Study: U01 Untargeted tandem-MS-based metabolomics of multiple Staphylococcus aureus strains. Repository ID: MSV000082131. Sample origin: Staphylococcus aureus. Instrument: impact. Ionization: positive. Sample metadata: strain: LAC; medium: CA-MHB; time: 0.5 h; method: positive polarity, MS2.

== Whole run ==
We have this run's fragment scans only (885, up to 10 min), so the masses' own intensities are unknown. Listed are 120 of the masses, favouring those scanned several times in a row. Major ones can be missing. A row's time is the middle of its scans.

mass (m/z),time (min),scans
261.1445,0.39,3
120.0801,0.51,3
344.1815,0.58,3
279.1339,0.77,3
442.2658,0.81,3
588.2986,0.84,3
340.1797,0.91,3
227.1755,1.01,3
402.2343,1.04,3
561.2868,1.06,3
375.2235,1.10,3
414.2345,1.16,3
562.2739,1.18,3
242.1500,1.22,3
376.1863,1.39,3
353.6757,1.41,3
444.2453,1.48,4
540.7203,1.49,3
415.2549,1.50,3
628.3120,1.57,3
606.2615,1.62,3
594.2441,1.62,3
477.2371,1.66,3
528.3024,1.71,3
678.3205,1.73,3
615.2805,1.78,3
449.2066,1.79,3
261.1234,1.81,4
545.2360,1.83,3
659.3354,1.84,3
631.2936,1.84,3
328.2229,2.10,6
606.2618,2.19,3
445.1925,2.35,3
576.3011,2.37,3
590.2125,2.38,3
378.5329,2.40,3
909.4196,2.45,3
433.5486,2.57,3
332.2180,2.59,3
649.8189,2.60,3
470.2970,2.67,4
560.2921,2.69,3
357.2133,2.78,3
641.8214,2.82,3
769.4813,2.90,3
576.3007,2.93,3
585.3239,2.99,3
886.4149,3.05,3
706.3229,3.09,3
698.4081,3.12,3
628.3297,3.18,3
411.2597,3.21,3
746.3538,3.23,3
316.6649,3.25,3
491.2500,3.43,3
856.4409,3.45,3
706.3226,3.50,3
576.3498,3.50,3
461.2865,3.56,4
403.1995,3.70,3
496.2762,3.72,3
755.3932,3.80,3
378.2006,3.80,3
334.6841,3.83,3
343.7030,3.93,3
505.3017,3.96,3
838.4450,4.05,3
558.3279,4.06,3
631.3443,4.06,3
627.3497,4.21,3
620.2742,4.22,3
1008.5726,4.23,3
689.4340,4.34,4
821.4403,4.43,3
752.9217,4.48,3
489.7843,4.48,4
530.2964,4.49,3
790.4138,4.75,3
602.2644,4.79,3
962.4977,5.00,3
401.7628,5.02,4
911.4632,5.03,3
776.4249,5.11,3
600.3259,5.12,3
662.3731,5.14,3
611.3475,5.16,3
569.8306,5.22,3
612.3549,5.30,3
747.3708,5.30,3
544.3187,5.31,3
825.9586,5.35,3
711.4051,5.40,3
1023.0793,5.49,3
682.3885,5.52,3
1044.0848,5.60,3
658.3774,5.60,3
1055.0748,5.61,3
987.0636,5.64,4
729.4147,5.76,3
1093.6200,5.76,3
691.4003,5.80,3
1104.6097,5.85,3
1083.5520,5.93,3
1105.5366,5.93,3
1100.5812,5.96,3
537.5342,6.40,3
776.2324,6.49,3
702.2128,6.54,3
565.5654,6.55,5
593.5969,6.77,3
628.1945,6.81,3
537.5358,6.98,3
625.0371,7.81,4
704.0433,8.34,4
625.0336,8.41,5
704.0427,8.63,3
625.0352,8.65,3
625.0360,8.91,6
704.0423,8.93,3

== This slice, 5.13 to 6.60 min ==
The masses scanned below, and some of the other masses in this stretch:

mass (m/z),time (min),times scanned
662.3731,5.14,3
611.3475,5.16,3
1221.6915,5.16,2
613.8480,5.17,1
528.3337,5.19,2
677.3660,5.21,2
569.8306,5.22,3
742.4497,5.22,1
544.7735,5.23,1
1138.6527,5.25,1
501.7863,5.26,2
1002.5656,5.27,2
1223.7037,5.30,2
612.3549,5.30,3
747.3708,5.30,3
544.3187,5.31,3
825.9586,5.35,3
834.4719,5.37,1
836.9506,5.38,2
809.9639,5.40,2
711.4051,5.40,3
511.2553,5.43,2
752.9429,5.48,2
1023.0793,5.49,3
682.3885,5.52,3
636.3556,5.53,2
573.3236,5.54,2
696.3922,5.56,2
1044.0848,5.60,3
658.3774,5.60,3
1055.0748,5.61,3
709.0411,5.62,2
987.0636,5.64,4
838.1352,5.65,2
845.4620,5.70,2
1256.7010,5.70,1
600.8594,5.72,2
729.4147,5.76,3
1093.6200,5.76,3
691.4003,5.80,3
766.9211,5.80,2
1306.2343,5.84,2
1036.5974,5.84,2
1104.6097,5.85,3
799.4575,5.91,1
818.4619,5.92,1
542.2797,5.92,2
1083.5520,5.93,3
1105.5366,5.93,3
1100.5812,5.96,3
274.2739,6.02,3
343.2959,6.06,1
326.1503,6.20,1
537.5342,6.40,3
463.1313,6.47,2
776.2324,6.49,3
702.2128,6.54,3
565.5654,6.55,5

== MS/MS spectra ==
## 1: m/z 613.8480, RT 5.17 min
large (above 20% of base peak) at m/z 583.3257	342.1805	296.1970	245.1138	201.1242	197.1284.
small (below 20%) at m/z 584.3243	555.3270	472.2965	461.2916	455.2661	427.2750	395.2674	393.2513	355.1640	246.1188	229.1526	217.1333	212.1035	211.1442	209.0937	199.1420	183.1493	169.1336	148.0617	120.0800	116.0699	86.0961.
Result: Low-mass fragments fit 120.0800 C8H10N+, 116.0699 C5H10NO2+, 86.0961 C5H12N+. Commonly read as 120.0800 (phenylalanine immonium), though other structures fit. No confident formula. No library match.

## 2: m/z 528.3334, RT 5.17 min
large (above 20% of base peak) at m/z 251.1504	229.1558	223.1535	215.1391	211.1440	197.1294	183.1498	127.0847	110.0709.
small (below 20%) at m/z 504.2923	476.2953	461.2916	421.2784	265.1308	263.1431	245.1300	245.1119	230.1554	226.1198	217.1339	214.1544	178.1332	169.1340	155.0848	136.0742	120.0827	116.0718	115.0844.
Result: Low-mass fragments fit 169.1340 C9H17N2O+, 155.0848 C12H11+. No confident formula. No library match.

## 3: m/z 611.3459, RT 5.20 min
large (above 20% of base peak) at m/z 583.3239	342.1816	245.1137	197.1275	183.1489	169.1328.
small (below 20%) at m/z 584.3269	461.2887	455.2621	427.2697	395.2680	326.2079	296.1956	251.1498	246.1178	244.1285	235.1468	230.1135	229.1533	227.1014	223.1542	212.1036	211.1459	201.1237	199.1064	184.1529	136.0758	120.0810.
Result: Low-mass fragments fit 136.0758 C8H10NO+, 120.0810 C8H10N+. No confident formula. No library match.

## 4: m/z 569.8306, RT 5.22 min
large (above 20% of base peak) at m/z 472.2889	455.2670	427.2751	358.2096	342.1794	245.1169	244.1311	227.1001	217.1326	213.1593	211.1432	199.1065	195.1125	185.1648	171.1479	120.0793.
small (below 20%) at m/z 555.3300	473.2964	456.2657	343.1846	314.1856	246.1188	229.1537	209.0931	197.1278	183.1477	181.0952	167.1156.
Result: No confident formula. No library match.

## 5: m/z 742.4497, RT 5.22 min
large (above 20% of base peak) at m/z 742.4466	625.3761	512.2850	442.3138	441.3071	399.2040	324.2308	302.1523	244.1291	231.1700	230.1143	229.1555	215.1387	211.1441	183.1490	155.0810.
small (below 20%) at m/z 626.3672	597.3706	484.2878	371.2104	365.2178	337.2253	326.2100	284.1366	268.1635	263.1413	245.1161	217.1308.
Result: Tentatively CCC(C)C(NC(=O)C(NC(=O)C1CCCN1C(=O)C(Cc1ccccc1)NC(=O)C1CCCN1C(=O)CN)C(C)CC)C(=O)NC(C(=O)O)C(C)C or a related isomer (C38H59N7O8, [M+H]+). Class: Polypeptides.
Possible structures for C38H59N7O8 [M+H]+ (probability):
CCC(C)C(NC(=O)C(NC(=O)C1CCCN1C(=O)C(Cc1ccccc1)NC(=O)C1CCCN1C(=O)CN)C(C)CC)C(=O)NC(C(=O)O)C(C)C (23%)
CCC(C)C(NC(=O)C1CCCN1C(=O)C(Cc1ccccc1)NC(=O)C1CCCN1C(=O)CN)C(=O)NC(CC(C)C)C(=O)NC(C(=O)O)C(C)C (16%)
something else (61%)

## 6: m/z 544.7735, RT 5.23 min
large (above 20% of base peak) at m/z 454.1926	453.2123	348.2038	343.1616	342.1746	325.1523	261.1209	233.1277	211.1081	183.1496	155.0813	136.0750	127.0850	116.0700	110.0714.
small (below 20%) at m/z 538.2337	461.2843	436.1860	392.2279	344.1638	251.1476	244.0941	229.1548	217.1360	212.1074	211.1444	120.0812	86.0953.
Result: Low-mass fragments fit 120.0812 C8H10N+, 116.0700 C5H10NO2+, 86.0953 C5H12N+. Commonly read as 86.0953 (leucine or isoleucine immonium), though other structures fit. No confident formula. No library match.

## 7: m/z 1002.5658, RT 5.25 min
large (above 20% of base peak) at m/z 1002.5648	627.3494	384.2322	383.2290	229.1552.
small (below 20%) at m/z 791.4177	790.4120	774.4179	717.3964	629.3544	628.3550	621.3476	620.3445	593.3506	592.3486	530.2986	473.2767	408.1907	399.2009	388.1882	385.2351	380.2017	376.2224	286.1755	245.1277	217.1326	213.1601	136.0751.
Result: Likely formula C52H75N9O11 ([M+H]+, ion C52H76N9O11+).

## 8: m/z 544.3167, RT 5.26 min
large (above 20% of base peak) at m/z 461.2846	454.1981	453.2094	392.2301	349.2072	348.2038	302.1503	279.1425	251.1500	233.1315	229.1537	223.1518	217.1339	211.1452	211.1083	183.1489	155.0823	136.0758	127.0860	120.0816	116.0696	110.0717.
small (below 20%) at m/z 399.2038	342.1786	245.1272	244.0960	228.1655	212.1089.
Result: Low-mass fragments fit 136.0758 C8H10NO+, 116.0696 C5H10NO2+. Commonly read as 136.0758 (tyrosine immonium), though other structures fit. No confident formula. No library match.

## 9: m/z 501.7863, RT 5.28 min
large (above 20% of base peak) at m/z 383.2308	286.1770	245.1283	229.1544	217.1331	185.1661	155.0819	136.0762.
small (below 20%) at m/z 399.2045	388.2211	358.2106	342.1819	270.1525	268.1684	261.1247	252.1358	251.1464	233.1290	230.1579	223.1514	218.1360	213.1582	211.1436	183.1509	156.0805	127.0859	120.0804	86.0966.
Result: Low-mass fragments fit 136.0762 C8H10NO+, 120.0804 C8H10N+. Commonly read as 136.0762 (tyrosine immonium), though other structures fit. No confident formula. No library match.

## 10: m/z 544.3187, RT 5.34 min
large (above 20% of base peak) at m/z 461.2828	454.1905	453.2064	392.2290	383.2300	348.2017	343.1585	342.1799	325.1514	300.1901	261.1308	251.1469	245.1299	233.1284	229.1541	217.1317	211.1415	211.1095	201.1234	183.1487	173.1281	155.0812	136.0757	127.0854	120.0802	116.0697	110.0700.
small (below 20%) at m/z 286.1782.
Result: Low-mass fragments fit 120.0802 C8H10N+, 116.0697 C5H10NO2+. Commonly read as 120.0802 (phenylalanine immonium), though other structures fit. No confident formula. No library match.

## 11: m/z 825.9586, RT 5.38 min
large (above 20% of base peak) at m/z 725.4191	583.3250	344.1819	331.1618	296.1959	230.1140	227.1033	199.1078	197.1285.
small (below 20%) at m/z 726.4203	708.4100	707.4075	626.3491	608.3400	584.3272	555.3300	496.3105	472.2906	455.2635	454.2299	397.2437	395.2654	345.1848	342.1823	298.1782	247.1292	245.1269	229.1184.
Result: No confident formula. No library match.

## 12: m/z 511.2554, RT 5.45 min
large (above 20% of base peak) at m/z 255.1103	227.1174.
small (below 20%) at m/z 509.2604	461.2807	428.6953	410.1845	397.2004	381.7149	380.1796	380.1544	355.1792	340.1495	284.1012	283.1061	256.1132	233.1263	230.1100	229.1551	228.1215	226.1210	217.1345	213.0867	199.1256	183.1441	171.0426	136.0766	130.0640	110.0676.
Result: Tentative composition C27H35N4O6+.

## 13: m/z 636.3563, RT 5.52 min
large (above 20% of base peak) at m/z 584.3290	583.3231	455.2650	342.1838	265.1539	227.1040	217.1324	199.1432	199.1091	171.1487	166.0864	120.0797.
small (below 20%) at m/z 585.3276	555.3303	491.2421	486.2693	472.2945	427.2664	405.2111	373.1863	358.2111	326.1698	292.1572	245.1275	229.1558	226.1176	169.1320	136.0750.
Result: Tentative composition C30H54NO13+. This spectrum alone may not be enough to confirm it.

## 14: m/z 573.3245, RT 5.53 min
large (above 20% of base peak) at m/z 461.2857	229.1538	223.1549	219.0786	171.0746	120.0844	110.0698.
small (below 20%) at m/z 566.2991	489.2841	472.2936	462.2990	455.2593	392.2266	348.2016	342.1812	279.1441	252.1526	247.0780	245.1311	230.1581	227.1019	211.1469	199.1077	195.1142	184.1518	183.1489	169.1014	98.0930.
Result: Tentative composition C25H45N6O9+.

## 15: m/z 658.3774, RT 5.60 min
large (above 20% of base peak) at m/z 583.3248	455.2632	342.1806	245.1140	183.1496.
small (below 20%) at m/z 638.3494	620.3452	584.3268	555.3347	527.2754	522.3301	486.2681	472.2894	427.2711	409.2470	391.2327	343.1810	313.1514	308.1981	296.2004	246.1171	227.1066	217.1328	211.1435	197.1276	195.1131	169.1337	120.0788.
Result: Low-mass fragments fit 169.1337 C9H17N2O+. No confident formula. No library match.

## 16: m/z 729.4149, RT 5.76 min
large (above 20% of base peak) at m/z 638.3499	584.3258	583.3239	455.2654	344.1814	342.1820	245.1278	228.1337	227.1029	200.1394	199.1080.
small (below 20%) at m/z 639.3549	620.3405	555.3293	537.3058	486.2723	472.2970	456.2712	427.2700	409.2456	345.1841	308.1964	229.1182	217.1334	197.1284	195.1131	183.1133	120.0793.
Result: Precursor loses C3H9NO2 to 638.3499. No confident formula. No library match.

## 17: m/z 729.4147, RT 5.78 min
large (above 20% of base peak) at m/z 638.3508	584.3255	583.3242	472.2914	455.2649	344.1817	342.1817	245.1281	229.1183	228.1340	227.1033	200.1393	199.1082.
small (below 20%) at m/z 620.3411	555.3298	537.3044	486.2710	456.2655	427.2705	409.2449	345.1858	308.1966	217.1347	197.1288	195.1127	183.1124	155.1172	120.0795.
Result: Precursor loses C3H9NO2 to 638.3508. No confident formula. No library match.

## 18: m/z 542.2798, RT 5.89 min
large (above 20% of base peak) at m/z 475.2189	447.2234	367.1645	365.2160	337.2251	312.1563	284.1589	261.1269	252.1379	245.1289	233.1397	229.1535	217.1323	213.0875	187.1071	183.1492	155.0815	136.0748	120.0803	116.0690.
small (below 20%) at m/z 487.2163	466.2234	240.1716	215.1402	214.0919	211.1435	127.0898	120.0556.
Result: Low-mass fragments fit 120.0803 C8H10N+, 116.0690 C5H10NO2+. Commonly read as 120.0803 (phenylalanine immonium), though other structures fit. Ranked ion formulas (unconfirmed): C31H41KN3O3+, score 0.41. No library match.

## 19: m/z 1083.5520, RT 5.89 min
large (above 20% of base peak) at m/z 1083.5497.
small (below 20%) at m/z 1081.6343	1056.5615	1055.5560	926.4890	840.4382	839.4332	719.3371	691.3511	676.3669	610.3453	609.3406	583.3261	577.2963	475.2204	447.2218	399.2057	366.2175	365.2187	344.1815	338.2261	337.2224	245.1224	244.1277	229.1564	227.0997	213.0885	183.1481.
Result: Precursor loses CO to 1055.5560. No confident formula. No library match.

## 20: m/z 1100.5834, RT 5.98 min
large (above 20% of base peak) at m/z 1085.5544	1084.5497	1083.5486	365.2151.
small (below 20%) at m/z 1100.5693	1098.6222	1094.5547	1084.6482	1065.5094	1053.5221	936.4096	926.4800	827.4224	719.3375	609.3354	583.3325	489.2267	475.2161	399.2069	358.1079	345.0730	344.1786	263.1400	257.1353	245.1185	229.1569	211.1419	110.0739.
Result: Precursor loses NH3 to 1083.5486. No confident formula. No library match.

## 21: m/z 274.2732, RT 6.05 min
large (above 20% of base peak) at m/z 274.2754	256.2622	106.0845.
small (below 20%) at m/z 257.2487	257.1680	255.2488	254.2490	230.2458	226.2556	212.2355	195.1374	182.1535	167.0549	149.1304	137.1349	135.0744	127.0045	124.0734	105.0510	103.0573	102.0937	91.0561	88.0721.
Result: Precursor loses H2O to 256.2622. Low-mass fragments fit 106.0845 C4H12NO2+. Ranked ion formulas (unconfirmed): C16H36NO2+, score 0.69. The first would be C16H35NO2 as [M+H]+. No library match.

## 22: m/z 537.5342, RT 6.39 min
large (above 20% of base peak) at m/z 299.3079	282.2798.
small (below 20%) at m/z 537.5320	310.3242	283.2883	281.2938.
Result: Tentatively N-[2-(hexadecanoylamino)ethyl]hexadecanamide, CCCCCCCCCCCCCCCC(=O)NCCNC(=O)CCCCCCCCCCCCCCC or a related isomer (C34H68N2O2, [M+H]+). Class: Fatty Acyls. This scan alone may not settle the call.

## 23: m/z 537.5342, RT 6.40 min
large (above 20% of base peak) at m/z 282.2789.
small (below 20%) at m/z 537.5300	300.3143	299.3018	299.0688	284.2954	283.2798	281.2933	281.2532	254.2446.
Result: Tentatively N-[2-(hexadecanoylamino)ethyl]hexadecanamide, CCCCCCCCCCCCCCCC(=O)NCCNC(=O)CCCCCCCCCCCCCCC or a related isomer (C34H68N2O2, [M+H]+). Class: Fatty Acyls.

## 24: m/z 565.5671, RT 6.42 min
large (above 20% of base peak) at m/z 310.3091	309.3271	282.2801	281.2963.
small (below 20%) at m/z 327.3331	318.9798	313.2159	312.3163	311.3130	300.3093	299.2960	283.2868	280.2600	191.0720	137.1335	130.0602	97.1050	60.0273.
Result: [M+H]+ of C36H72N2O2; probably N-[2-(hexadecanoylamino)ethyl]octadecanamide, CCCCCCCCCCCCCCCCCC(=O)NCCNC(=O)CCCCCCCCCCCCCCC or a near isomer.

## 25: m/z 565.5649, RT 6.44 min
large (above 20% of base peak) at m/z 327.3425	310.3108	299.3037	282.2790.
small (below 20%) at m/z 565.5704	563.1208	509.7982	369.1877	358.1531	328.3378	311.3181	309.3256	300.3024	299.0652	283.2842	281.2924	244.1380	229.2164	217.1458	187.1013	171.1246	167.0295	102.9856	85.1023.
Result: [M+H]+ of C36H72N2O2; probably N-[2-(hexadecanoylamino)ethyl]octadecanamide, CCCCCCCCCCCCCCCCCC(=O)NCCNC(=O)CCCCCCCCCCCCCCC or a near isomer.

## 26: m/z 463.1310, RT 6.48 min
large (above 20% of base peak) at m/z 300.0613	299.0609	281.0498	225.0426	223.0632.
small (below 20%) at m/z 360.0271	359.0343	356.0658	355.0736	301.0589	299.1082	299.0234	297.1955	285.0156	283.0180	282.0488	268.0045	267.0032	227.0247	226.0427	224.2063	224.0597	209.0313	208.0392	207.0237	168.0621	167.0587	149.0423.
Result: No confident formula. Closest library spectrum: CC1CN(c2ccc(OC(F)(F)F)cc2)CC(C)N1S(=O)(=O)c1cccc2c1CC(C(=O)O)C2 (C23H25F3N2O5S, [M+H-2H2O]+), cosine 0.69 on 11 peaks; too weak to name it.

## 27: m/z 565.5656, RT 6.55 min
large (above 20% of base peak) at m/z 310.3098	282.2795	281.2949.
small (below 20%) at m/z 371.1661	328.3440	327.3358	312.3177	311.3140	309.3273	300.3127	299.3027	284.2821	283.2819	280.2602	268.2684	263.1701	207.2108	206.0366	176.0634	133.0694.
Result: [M+H]+ of C36H72N2O2; probably N-[2-(hexadecanoylamino)ethyl]octadecanamide, CCCCCCCCCCCCCCCCCC(=O)NCCNC(=O)CCCCCCCCCCCCCCC or a near isomer. Class: Fatty Acyls.

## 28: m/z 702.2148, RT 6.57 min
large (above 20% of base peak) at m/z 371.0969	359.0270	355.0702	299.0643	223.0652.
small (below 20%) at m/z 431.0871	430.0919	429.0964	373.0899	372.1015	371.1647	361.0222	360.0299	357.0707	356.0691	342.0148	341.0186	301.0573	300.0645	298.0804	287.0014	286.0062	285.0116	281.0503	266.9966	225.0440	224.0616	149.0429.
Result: Likely siloxane background ion.

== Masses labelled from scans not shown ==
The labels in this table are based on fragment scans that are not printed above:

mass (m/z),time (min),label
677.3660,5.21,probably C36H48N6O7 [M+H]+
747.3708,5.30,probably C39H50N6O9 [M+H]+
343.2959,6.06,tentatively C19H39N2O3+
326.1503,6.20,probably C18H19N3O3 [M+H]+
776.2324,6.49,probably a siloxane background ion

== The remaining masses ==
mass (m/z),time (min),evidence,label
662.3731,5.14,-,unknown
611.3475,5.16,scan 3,unknown
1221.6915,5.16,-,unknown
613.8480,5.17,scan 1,unknown
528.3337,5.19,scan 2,unknown
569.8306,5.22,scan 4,unknown
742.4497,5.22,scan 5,"tentatively CCC(C)C(NC(=O)C(NC(=O)C1CCCN1C(=O)C(Cc1ccccc1)NC(=O)C1CCCN1C(=O)CN)C(C)CC)C(=O)NC(C(=O)O)C(C)C or an isomer, C38H59N7O8 [M+H]+"
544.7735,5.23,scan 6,unknown
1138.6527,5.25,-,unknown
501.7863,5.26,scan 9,unknown
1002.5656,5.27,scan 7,probably C52H75N9O11 [M+H]+
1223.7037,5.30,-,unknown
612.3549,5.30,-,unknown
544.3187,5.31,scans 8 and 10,unknown
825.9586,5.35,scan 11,unknown
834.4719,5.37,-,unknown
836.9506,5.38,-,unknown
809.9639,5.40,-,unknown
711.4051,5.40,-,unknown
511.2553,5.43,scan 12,tentatively C27H35N4O6+
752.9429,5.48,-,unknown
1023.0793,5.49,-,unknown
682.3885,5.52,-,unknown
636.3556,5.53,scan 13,tentatively C30H54NO13+
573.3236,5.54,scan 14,tentatively C25H45N6O9+
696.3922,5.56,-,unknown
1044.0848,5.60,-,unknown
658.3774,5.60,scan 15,unknown
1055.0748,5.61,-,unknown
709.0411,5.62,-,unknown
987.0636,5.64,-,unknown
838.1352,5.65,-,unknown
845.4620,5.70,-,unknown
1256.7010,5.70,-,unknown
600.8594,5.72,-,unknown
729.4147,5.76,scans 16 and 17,unknown
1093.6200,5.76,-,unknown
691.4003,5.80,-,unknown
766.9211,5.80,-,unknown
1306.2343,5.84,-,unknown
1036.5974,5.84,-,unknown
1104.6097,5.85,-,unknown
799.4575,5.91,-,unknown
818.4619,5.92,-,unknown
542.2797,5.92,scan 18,unknown
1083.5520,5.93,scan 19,unknown
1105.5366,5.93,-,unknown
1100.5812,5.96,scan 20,unknown
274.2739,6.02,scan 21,unknown
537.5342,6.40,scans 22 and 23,"tentatively N-[2-(hexadecanoylamino)ethyl]hexadecanamide or an isomer, C34H68N2O2 [M+H]+, usually a lab contaminant"
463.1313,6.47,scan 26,unknown
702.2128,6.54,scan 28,probably a siloxane background ion
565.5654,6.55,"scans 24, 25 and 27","likely N-[2-(hexadecanoylamino)ethyl]octadecanamide or an isomer, C36H72N2O2 [M+H]+, usually a lab contaminant"